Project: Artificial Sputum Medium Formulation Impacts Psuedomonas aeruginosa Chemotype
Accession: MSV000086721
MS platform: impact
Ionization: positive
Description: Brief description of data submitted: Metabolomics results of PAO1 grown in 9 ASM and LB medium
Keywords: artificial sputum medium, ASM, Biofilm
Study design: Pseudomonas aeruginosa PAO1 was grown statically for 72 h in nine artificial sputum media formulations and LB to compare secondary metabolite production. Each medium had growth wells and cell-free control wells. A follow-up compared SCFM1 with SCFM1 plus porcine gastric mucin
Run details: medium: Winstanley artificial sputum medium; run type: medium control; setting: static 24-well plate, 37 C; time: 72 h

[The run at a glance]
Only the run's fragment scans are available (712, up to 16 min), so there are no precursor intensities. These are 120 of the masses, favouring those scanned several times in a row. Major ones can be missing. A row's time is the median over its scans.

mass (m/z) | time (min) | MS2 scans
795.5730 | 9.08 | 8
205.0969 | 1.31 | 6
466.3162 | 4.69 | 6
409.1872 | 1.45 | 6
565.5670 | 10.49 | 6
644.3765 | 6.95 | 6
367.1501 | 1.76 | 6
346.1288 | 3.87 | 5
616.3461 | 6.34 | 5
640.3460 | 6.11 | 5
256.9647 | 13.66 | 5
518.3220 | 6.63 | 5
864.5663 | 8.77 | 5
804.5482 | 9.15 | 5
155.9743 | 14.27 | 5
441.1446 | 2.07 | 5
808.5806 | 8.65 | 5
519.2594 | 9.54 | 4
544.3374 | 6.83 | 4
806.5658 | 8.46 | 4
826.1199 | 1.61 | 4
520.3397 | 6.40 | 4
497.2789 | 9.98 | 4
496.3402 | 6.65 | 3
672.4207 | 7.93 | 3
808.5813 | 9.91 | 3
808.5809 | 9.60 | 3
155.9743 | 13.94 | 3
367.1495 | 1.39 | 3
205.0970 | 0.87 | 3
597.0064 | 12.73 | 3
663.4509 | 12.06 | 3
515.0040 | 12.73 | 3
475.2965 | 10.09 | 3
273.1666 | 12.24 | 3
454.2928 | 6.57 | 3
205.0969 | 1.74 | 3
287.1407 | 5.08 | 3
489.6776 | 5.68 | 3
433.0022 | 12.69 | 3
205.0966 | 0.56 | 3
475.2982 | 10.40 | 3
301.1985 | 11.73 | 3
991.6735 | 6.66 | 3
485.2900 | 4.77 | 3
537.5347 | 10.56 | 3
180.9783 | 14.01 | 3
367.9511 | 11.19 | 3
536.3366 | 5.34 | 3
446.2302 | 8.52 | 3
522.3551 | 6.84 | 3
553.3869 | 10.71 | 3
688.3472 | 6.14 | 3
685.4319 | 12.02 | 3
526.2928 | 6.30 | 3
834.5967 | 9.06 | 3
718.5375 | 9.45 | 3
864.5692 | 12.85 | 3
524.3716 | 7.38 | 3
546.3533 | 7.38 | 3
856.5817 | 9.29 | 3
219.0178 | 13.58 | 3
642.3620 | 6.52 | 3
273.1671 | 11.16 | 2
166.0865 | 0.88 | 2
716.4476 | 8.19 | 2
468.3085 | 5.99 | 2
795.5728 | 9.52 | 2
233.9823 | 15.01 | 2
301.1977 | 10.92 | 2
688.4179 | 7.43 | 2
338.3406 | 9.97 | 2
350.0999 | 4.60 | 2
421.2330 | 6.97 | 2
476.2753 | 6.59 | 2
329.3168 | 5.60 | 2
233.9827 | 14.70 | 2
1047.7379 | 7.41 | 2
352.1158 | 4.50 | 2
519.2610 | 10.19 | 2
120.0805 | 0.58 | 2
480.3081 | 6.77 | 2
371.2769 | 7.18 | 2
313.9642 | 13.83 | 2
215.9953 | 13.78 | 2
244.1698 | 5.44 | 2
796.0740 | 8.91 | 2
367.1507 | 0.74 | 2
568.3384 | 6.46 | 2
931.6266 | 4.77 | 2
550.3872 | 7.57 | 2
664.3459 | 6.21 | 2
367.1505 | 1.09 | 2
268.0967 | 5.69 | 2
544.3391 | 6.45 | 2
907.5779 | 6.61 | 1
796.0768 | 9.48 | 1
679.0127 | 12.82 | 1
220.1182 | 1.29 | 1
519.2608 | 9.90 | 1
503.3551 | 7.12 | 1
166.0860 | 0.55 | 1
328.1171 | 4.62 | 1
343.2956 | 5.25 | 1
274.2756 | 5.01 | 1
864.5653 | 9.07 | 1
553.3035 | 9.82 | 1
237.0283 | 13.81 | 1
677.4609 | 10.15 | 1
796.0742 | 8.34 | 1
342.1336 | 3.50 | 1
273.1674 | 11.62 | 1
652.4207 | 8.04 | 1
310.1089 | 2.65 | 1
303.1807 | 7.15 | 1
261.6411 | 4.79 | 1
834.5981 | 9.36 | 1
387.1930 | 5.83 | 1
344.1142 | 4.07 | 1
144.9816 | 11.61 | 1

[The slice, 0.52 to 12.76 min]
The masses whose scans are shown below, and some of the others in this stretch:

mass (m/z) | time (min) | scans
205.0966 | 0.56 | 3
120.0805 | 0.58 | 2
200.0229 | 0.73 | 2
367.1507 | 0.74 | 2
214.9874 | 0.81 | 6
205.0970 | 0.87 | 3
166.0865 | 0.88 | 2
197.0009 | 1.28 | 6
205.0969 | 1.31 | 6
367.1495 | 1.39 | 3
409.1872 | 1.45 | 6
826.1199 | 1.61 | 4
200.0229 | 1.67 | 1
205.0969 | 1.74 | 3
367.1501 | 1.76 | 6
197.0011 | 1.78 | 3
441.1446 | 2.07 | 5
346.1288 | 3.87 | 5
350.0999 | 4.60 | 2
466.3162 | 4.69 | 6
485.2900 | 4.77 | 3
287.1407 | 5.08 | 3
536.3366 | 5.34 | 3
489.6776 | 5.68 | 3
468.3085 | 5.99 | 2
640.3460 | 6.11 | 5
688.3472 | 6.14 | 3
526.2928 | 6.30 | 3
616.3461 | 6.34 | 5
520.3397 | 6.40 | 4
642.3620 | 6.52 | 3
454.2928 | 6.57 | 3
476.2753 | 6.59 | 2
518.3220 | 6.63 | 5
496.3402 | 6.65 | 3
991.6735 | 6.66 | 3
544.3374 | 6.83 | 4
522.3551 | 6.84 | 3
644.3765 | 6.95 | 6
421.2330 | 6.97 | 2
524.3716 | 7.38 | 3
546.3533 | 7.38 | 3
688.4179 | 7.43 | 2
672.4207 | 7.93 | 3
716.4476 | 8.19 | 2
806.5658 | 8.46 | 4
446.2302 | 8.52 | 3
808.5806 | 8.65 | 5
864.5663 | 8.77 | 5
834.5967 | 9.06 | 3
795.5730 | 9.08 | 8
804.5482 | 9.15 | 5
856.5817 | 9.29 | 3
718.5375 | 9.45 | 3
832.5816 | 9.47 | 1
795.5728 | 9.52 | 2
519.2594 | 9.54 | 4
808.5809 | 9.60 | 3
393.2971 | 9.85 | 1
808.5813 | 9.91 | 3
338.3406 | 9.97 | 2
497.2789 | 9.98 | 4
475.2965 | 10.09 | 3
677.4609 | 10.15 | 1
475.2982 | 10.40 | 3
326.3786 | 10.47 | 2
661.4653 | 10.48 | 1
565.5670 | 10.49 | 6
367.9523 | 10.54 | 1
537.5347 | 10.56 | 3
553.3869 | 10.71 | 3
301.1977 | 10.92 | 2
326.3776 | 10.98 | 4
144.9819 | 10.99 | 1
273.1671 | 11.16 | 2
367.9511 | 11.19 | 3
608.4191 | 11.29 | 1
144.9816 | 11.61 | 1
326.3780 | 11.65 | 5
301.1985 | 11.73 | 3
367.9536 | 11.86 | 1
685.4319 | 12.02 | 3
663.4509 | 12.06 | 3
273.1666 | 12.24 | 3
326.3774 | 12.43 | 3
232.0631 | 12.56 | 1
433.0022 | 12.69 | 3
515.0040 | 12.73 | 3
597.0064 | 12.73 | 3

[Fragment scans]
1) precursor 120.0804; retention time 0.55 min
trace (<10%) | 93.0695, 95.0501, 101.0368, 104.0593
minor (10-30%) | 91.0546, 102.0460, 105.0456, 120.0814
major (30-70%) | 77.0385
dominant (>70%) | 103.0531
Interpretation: The ion is C8H10N+. This scan alone may not settle the call.

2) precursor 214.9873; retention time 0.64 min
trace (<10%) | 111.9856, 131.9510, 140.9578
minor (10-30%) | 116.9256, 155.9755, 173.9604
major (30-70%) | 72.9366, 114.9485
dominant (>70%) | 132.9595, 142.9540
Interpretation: Reads as inorganic or metal-containing ion.

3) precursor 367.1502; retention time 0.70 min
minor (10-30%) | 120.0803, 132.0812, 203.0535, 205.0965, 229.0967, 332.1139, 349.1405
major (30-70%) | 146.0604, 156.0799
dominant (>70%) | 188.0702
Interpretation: [M+H]+ of C17H22N2O7; best candidate, uncertain: 1-beta-D-Glucopyranosyl-L-tryptophan, NC(Cc1cn(C2OC(CO)C(O)C(O)C2O)c2ccccc12)C(=O)O.
Peaks:
  120.0803 = C8H10N+
  132.0812 = C9H10N+
  146.0604 = C9H8NO+
  156.0799 = C11H10N+
  188.0702 = C11H10NO2+
  203.0535 = C8H11O6+
  205.0965 = C11H13N2O2+
  229.0967 = C13H13N2O2+
  332.1139 = C17H18NO6+
  349.1405 = C17H21N2O6+
Candidates for C17H22N2O7 [M+H]+, with the chance of each:
  0.55 1-beta-D-Glucopyranosyl-L-tryptophan, NC(Cc1cn(C2OC(CO)C(O)C(O)C2O)c2ccccc12)C(=O)O
  0.06 O=C(O)C(Cc1c[nH]c2ccccc12)NC1(CO)OC(CO)C(O)C1O
  0.05 O=C(O)C(Cc1c[nH]c2ccccc12)NC1OC(CO)C(O)C(O)C1O
  0.04 Tryptophan 2-C-mannoside, NC(Cc1c(C2OC(CO)C(O)C(O)C2O)[nH]c2ccccc12)C(=O)O
  0.30 not listed

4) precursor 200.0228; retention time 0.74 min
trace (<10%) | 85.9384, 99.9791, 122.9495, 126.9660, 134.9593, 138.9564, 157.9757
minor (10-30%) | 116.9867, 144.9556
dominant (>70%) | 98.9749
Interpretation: Reads as inorganic or metal-containing ion.

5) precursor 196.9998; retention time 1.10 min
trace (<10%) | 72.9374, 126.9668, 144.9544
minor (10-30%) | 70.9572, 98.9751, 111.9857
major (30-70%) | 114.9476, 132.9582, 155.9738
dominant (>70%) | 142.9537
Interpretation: Reads as inorganic or metal-containing ion.

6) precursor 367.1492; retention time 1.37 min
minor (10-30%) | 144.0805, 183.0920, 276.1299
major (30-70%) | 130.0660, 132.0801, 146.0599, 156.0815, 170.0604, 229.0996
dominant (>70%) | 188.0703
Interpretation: [M+H]+ of C17H22N2O7; best candidate, uncertain: 1-beta-D-Glucopyranosyl-L-tryptophan, NC(Cc1cn(C2OC(CO)C(O)C(O)C2O)c2ccccc12)C(=O)O. Class: Nucleoside and nucleotide analogues.
Peaks:
  130.0660 = C9H8N+
  132.0801 = C9H10N+
  144.0805 = C10H10N+
  146.0599 = C9H8NO+
  156.0815 = C11H10N+
  170.0604 = C11H8NO+
  183.0920 = C12H11N2+
  188.0703 = C11H10NO2+
Candidates for C17H22N2O7 [M+H]+, with the chance of each:
  0.69 1-beta-D-Glucopyranosyl-L-tryptophan, NC(Cc1cn(C2OC(CO)C(O)C(O)C2O)c2ccccc12)C(=O)O
  0.09 Tryptophan 2-C-mannoside, NC(Cc1c(C2OC(CO)C(O)C(O)C2O)[nH]c2ccccc12)C(=O)O
  0.22 not listed

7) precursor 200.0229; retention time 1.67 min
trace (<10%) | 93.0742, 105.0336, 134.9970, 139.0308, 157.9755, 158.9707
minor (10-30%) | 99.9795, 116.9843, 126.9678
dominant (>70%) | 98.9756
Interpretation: Reads as inorganic or metal-containing ion.

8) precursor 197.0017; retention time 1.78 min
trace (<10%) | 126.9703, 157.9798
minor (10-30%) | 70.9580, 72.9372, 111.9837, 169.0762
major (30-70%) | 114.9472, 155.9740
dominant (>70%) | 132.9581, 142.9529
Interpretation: Reads as inorganic or metal-containing ion.

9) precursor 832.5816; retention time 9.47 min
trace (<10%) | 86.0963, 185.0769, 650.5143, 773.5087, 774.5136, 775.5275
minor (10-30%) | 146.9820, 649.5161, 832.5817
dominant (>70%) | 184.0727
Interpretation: Tentative composition C46H84NNaO8P+. Class: Glycerophospholipids.
Peaks:
  86.0963 = C5H12N+
  146.9820 = C2H5NaO4P+
  773.5087 = C43H75NaO8P+
  832.5817 = C46H84NNaO8P+ (precursor)

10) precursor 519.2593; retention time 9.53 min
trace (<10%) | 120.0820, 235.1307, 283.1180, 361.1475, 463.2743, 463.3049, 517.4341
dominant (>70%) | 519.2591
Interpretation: Tentative composition C24H40N4NaO5S+. Another ion of the same compound would help confirm this.
Peaks:
  235.1307 = C12H20NaO3+
  519.2591 = C24H40N4NaO5S+ (precursor)

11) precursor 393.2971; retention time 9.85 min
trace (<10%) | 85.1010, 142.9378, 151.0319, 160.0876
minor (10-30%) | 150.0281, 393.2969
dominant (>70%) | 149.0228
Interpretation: C22H42NaO4+; most likely C22H42O4 as [M+Na]+. No structure assigned.

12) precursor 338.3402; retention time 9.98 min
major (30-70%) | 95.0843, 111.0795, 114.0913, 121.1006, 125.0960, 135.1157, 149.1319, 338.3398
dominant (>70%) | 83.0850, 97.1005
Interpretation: C22H44NO+; most likely C22H43NO as [M+H]+. No structure assigned. Class: Fatty Acyls.
Peaks:
  83.0850 = C6H11+
  97.1005 = C7H13+
  111.0795 = C7H11O+
  114.0913 = C6H12NO+
  121.1006 = C9H13+
  125.0960 = C8H13O+
  135.1157 = C10H15+
  149.1319 = C11H17+
  338.3398 = C22H44NO+ (precursor)

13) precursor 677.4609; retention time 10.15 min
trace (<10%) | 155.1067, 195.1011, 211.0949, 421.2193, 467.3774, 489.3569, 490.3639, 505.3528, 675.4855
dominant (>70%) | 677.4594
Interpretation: Tentative composition C37H66NaO9+.
Peaks:
  155.1067 = C9H15O2+
  195.1011 = C11H15O3+
  421.2193 = C21H34NaO7+
  505.3528 = C30H49O6+
  677.4594 = C37H66NaO9+ (precursor)

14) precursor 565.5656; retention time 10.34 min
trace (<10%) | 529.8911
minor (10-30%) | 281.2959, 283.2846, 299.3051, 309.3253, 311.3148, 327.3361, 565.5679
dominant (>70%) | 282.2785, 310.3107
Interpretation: [M+H]+ of C36H72N2O2; probably N-[2-(hexadecanoylamino)ethyl]octadecanamide, CCCCCCCCCCCCCCCCCC(=O)NCCNC(=O)CCCCCCCCCCCCCCC or a near isomer.
Peaks:
  281.2959 = C18H37N2+
  282.2785 = C18H36NO+
  299.3051 = C18H39N2O+
  309.3253 = C20H41N2+
  310.3107 = C20H40NO+
  327.3361 = C20H43N2O+
  565.5679 = C36H73N2O2+ (precursor)

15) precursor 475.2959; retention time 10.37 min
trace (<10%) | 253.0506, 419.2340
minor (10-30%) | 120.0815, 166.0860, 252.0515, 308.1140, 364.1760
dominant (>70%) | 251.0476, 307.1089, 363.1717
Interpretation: Candidate ion formulas, none certain: C30H39N2O3+ 0.25.

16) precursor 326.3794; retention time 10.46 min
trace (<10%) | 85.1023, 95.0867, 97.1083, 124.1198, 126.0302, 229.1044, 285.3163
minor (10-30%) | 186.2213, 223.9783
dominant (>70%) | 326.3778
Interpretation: Tentative composition C22H48N+. This scan alone may not settle the call.

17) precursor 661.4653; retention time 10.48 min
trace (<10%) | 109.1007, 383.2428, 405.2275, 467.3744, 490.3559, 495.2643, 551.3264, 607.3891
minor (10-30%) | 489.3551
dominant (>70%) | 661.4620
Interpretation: Tentative composition C37H66NaO8+. This scan alone may not settle the call.

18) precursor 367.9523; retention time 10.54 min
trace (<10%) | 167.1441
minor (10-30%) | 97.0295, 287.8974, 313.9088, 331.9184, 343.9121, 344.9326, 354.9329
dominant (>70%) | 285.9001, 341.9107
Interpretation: Reads as inorganic or metal-containing ion.

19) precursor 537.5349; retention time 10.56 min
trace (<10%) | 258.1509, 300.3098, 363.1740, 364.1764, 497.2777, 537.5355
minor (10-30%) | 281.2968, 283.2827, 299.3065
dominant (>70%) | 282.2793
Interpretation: [M+H]+ of C34H68N2O2; a weak lead is N-[2-(hexadecanoylamino)ethyl]hexadecanamide, CCCCCCCCCCCCCCCC(=O)NCCNC(=O)CCCCCCCCCCCCCCC or something close to it. Class: Fatty Acyls. This scan alone may not settle the call.
Peaks:
  282.2793 = C18H36NO+
  299.3065 = C18H39N2O+
  537.5355 = C34H69N2O2+ (precursor)

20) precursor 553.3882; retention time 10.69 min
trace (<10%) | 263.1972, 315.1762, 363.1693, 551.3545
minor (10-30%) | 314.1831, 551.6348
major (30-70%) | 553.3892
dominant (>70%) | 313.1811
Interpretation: C30H58NaO5S+; most likely C30H58O5S as [M+Na]+. No structure assigned.
Peaks:
  263.1972 = C15H28NaO2+
  553.3892 = C30H58NaO5S+ (precursor)
Candidates for C30H58O5S [M+Na]+, with the chance of each:
  0.37 Didodecyl 3,3'-sulphinylbispropionate, CCCCCCCCCCCCOC(=O)CC[S+]([O-])CCC(=O)OCCCCCCCCCCCC
  0.63 not listed

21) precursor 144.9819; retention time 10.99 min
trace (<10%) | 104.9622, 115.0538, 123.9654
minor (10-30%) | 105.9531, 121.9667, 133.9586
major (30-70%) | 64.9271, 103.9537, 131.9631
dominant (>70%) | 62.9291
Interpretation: Reads as inorganic or metal-containing ion.

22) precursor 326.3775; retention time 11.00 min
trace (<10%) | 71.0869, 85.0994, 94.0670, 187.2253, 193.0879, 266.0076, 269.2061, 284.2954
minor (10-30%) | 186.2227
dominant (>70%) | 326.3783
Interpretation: Tentative composition C22H48N+.

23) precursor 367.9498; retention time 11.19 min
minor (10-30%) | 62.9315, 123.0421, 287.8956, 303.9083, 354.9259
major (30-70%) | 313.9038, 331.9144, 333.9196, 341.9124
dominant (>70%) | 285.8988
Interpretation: Reads as inorganic or metal-containing ion.

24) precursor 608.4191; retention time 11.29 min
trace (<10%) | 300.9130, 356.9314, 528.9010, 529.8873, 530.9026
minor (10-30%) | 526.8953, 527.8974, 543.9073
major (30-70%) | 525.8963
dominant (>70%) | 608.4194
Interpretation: Tentative composition C36H60NNaO3P+. Another ion of the same compound would help confirm this.

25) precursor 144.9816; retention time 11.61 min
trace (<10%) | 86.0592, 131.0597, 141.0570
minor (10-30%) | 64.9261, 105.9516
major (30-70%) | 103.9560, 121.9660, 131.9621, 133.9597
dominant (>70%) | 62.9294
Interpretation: Reads as inorganic or metal-containing ion.

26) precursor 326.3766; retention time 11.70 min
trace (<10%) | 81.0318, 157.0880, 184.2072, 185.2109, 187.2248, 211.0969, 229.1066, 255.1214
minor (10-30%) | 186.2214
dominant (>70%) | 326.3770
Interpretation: [M]+ of C22H48N; a weak lead is Didecyl-dimethylammonium, CCCCCCCCCC[N+](C)(C)CCCCCCCCCC or something close to it. Class: Organonitrogen compounds. This scan alone may not settle the call.
Peaks:
  186.2214 = C12H28N+
  326.3770 = C22H48N+ (precursor)
Candidates for C22H48N [M]+, with the chance of each:
  0.38 Didecyl-dimethylammonium, CCCCCCCCCC[N+](C)(C)CCCCCCCCCC
  0.62 not listed

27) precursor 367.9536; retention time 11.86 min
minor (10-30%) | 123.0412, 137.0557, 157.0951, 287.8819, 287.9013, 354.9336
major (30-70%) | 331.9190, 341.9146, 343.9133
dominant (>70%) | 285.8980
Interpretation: Reads as inorganic or metal-containing ion.

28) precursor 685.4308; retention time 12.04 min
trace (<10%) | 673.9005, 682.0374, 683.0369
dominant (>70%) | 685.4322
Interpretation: Tentative composition C38H62NaO9+. This scan alone may not settle the call.

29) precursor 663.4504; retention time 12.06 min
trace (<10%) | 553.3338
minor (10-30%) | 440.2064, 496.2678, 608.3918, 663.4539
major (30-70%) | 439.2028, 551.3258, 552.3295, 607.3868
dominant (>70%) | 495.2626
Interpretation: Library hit: Tris(2,4-di-tert-butylphenyl)phosphate; C42H63O4P; [M+H]+; CC(C)(C)c1ccc(OP(=O)(Oc2ccc(C(C)(C)C)cc2C(C)(C)C)Oc2ccc(C(C)(C)C)cc2C(C)(C)C)c(C(C)(C)C)c1. Class: Organic acids and derivatives > Organic phosphoric acids and derivatives.
Peaks:
  439.2028 = C26H32O4P+
  495.2626 = C30H40O4P+
  551.3258 = C34H48O4P+
  607.3868 = C38H56O4P+
  663.4539 = C42H64O4P+ (precursor)

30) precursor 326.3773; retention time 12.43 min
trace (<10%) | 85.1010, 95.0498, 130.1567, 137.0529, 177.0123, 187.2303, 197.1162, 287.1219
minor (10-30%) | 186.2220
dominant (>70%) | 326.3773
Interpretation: [M]+ of C22H48N; a weak lead is Didecyl-dimethylammonium, CCCCCCCCCC[N+](C)(C)CCCCCCCCCC or something close to it. Class: Organonitrogen compounds.
Peaks:
  85.1010 = C6H13+
  186.2220 = C12H28N+
  326.3773 = C22H48N+ (precursor)
Candidates for C22H48N [M]+, with the chance of each:
  0.34 Didecyl-dimethylammonium, CCCCCCCCCC[N+](C)(C)CCCCCCCCCC
  0.66 not listed

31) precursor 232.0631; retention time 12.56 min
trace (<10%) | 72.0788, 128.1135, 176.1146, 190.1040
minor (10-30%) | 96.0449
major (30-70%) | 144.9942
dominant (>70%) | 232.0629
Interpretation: Candidate ion formulas, none certain: C9H14NO4S+ 0.39.

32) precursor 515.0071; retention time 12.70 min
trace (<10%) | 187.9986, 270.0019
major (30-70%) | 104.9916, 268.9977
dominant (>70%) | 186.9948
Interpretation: Likely salt cluster ion: C12H18O12Na7+.

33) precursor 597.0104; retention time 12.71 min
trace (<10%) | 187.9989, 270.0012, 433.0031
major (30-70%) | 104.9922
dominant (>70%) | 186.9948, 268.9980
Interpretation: Likely salt cluster ion: C14H21O14Na8+.

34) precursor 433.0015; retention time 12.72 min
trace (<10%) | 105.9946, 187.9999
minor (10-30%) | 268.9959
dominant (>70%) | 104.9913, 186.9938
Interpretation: Likely salt cluster ion: C10H15O10Na6+.

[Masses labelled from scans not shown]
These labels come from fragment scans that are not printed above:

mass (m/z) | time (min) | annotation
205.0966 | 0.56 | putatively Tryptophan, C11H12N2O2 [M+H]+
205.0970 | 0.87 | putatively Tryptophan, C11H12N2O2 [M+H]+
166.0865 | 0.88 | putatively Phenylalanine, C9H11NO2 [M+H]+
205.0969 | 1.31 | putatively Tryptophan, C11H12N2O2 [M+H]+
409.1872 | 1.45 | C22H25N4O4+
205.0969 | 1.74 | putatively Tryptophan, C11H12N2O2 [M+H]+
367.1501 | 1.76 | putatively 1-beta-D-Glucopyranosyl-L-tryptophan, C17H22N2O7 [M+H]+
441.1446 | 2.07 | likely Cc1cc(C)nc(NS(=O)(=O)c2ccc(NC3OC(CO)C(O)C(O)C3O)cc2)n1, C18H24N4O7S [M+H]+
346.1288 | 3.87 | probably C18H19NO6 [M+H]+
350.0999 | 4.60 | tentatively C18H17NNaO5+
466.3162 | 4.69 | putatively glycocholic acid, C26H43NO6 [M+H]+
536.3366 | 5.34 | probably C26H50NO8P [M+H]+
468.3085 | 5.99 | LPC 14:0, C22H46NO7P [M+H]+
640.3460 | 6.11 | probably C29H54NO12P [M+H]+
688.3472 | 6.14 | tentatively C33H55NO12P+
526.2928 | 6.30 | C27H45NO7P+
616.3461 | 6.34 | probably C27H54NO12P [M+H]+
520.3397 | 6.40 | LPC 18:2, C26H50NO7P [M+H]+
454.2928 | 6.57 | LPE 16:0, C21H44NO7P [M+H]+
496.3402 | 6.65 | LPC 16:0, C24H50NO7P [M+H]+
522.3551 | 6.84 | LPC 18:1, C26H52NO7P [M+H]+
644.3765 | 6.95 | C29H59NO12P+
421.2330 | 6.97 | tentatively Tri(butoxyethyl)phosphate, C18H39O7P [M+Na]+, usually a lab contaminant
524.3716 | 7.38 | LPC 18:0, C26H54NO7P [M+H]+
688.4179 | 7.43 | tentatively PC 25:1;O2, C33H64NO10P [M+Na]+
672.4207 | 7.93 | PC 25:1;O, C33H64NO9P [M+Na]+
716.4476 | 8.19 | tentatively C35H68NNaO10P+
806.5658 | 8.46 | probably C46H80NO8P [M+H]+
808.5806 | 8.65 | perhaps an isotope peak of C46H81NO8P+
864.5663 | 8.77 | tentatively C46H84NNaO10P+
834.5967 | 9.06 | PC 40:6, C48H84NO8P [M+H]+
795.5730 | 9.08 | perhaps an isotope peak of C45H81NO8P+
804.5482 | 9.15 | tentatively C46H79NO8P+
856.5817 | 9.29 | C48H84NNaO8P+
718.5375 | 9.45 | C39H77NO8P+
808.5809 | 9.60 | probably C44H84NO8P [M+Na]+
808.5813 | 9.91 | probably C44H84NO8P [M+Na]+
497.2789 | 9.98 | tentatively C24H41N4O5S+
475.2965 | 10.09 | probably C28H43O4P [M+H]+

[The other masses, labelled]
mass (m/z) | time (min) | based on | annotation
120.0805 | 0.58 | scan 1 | probably C8H10N+
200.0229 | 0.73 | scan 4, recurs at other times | probably an inorganic or metal-containing ion (perhaps background, or a peak's tail)
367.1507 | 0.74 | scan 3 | tentatively 1-beta-D-Glucopyranosyl-L-tryptophan, C17H22N2O7 [M+H]+
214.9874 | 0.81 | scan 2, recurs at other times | probably an inorganic or metal-containing ion (perhaps background, or a peak's tail)
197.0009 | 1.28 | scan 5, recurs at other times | probably an inorganic or metal-containing ion (perhaps background, or a peak's tail)
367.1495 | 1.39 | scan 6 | tentatively 1-beta-D-Glucopyranosyl-L-tryptophan, C17H22N2O7 [M+H]+
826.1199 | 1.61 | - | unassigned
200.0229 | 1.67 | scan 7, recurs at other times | probably an inorganic or metal-containing ion (perhaps background, or a peak's tail)
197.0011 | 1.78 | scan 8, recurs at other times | probably an inorganic or metal-containing ion (perhaps background, or a peak's tail)
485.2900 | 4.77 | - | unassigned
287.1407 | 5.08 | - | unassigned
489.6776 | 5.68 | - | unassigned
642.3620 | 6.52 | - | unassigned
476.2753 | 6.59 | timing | probably [M+Na]+ of the molecule that gives 454.2928 (LPE 16:0)
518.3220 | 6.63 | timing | probably [M+Na]+ of the molecule that gives 496.3402 (LPC 16:0)
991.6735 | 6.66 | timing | probably [2M+H]+ of the molecule that gives 496.3402 (LPC 16:0)
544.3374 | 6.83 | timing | probably [M+Na]+ of the molecule that gives 522.3551 (LPC 18:1)
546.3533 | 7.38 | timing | probably [M+Na]+ of the molecule that gives 524.3716 (LPC 18:0)
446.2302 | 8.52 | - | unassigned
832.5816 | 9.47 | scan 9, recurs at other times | tentatively C46H84NNaO8P+ (perhaps background, or a peak's tail)
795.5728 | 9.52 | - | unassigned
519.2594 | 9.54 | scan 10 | tentatively C24H40N4NaO5S+
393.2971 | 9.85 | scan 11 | probably C22H42O4 [M+Na]+
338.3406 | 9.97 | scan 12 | probably C22H43NO [M+H]+
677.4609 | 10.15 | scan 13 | tentatively C37H66NaO9+
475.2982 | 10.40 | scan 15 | unassigned
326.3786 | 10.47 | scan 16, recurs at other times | tentatively C22H48N+ (perhaps background, or a peak's tail)
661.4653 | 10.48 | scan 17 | tentatively C37H66NaO8+
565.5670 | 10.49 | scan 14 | likely N-[2-(hexadecanoylamino)ethyl]octadecanamide or an isomer, C36H72N2O2 [M+H]+, usually a lab contaminant
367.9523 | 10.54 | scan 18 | probably an inorganic or metal-containing ion
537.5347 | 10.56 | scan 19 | tentatively N-[2-(hexadecanoylamino)ethyl]hexadecanamide or an isomer, C34H68N2O2 [M+H]+, usually a lab contaminant
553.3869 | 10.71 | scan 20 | probably C30H58O5S [M+Na]+
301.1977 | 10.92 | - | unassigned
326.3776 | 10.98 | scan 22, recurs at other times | tentatively C22H48N+ (perhaps background, or a peak's tail)
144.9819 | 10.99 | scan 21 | probably an inorganic or metal-containing ion
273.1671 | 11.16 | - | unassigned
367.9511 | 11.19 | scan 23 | probably an inorganic or metal-containing ion
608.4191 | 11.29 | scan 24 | tentatively C36H60NNaO3P+
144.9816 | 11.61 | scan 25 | probably an inorganic or metal-containing ion
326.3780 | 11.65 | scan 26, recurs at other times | tentatively Didecyl-dimethylammonium or an isomer, C22H48N [M]+, usually a lab contaminant (perhaps background, or a peak's tail)
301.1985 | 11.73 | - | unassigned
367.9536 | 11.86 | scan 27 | probably an inorganic or metal-containing ion
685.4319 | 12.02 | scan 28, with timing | tentatively C38H62NaO9+, though it may just be [M+Na]+ of the molecule that gives 663.4509 (putatively Tris(2,4-di-tert-butylphenyl)phosphate), usually a lab contaminant
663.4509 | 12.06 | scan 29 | putatively Tris(2,4-di-tert-butylphenyl)phosphate, C42H63O4P [M+H]+, usually a lab contaminant
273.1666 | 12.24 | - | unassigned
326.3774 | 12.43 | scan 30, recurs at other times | tentatively Didecyl-dimethylammonium or an isomer, C22H48N [M]+, usually a lab contaminant (perhaps background, or a peak's tail)
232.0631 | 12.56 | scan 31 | unassigned
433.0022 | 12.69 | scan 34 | probably a salt cluster ion
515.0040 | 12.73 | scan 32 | probably a salt cluster ion
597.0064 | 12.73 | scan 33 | probably a salt cluster ion

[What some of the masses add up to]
- At 6.57 min, 2 masses probably come from one molecule, LPE 16:0 (C21H44NO7P): 454.2928 [M+H]+ and 476.2753 [M+Na]+.
- At 6.65 min, 3 masses probably come from one molecule, LPC 16:0 (C24H50NO7P): 496.3402 [M+H]+, 518.3220 [M+Na]+ and 991.6735 [2M+H]+.
- At 6.84 min, 2 masses probably come from one molecule, LPC 18:1 (C26H52NO7P): 522.3551 [M+H]+ and 544.3374 [M+Na]+.
- At 7.38 min, 2 masses probably come from one molecule, LPC 18:0 (C26H54NO7P): 524.3716 [M+H]+ and 546.3533 [M+Na]+.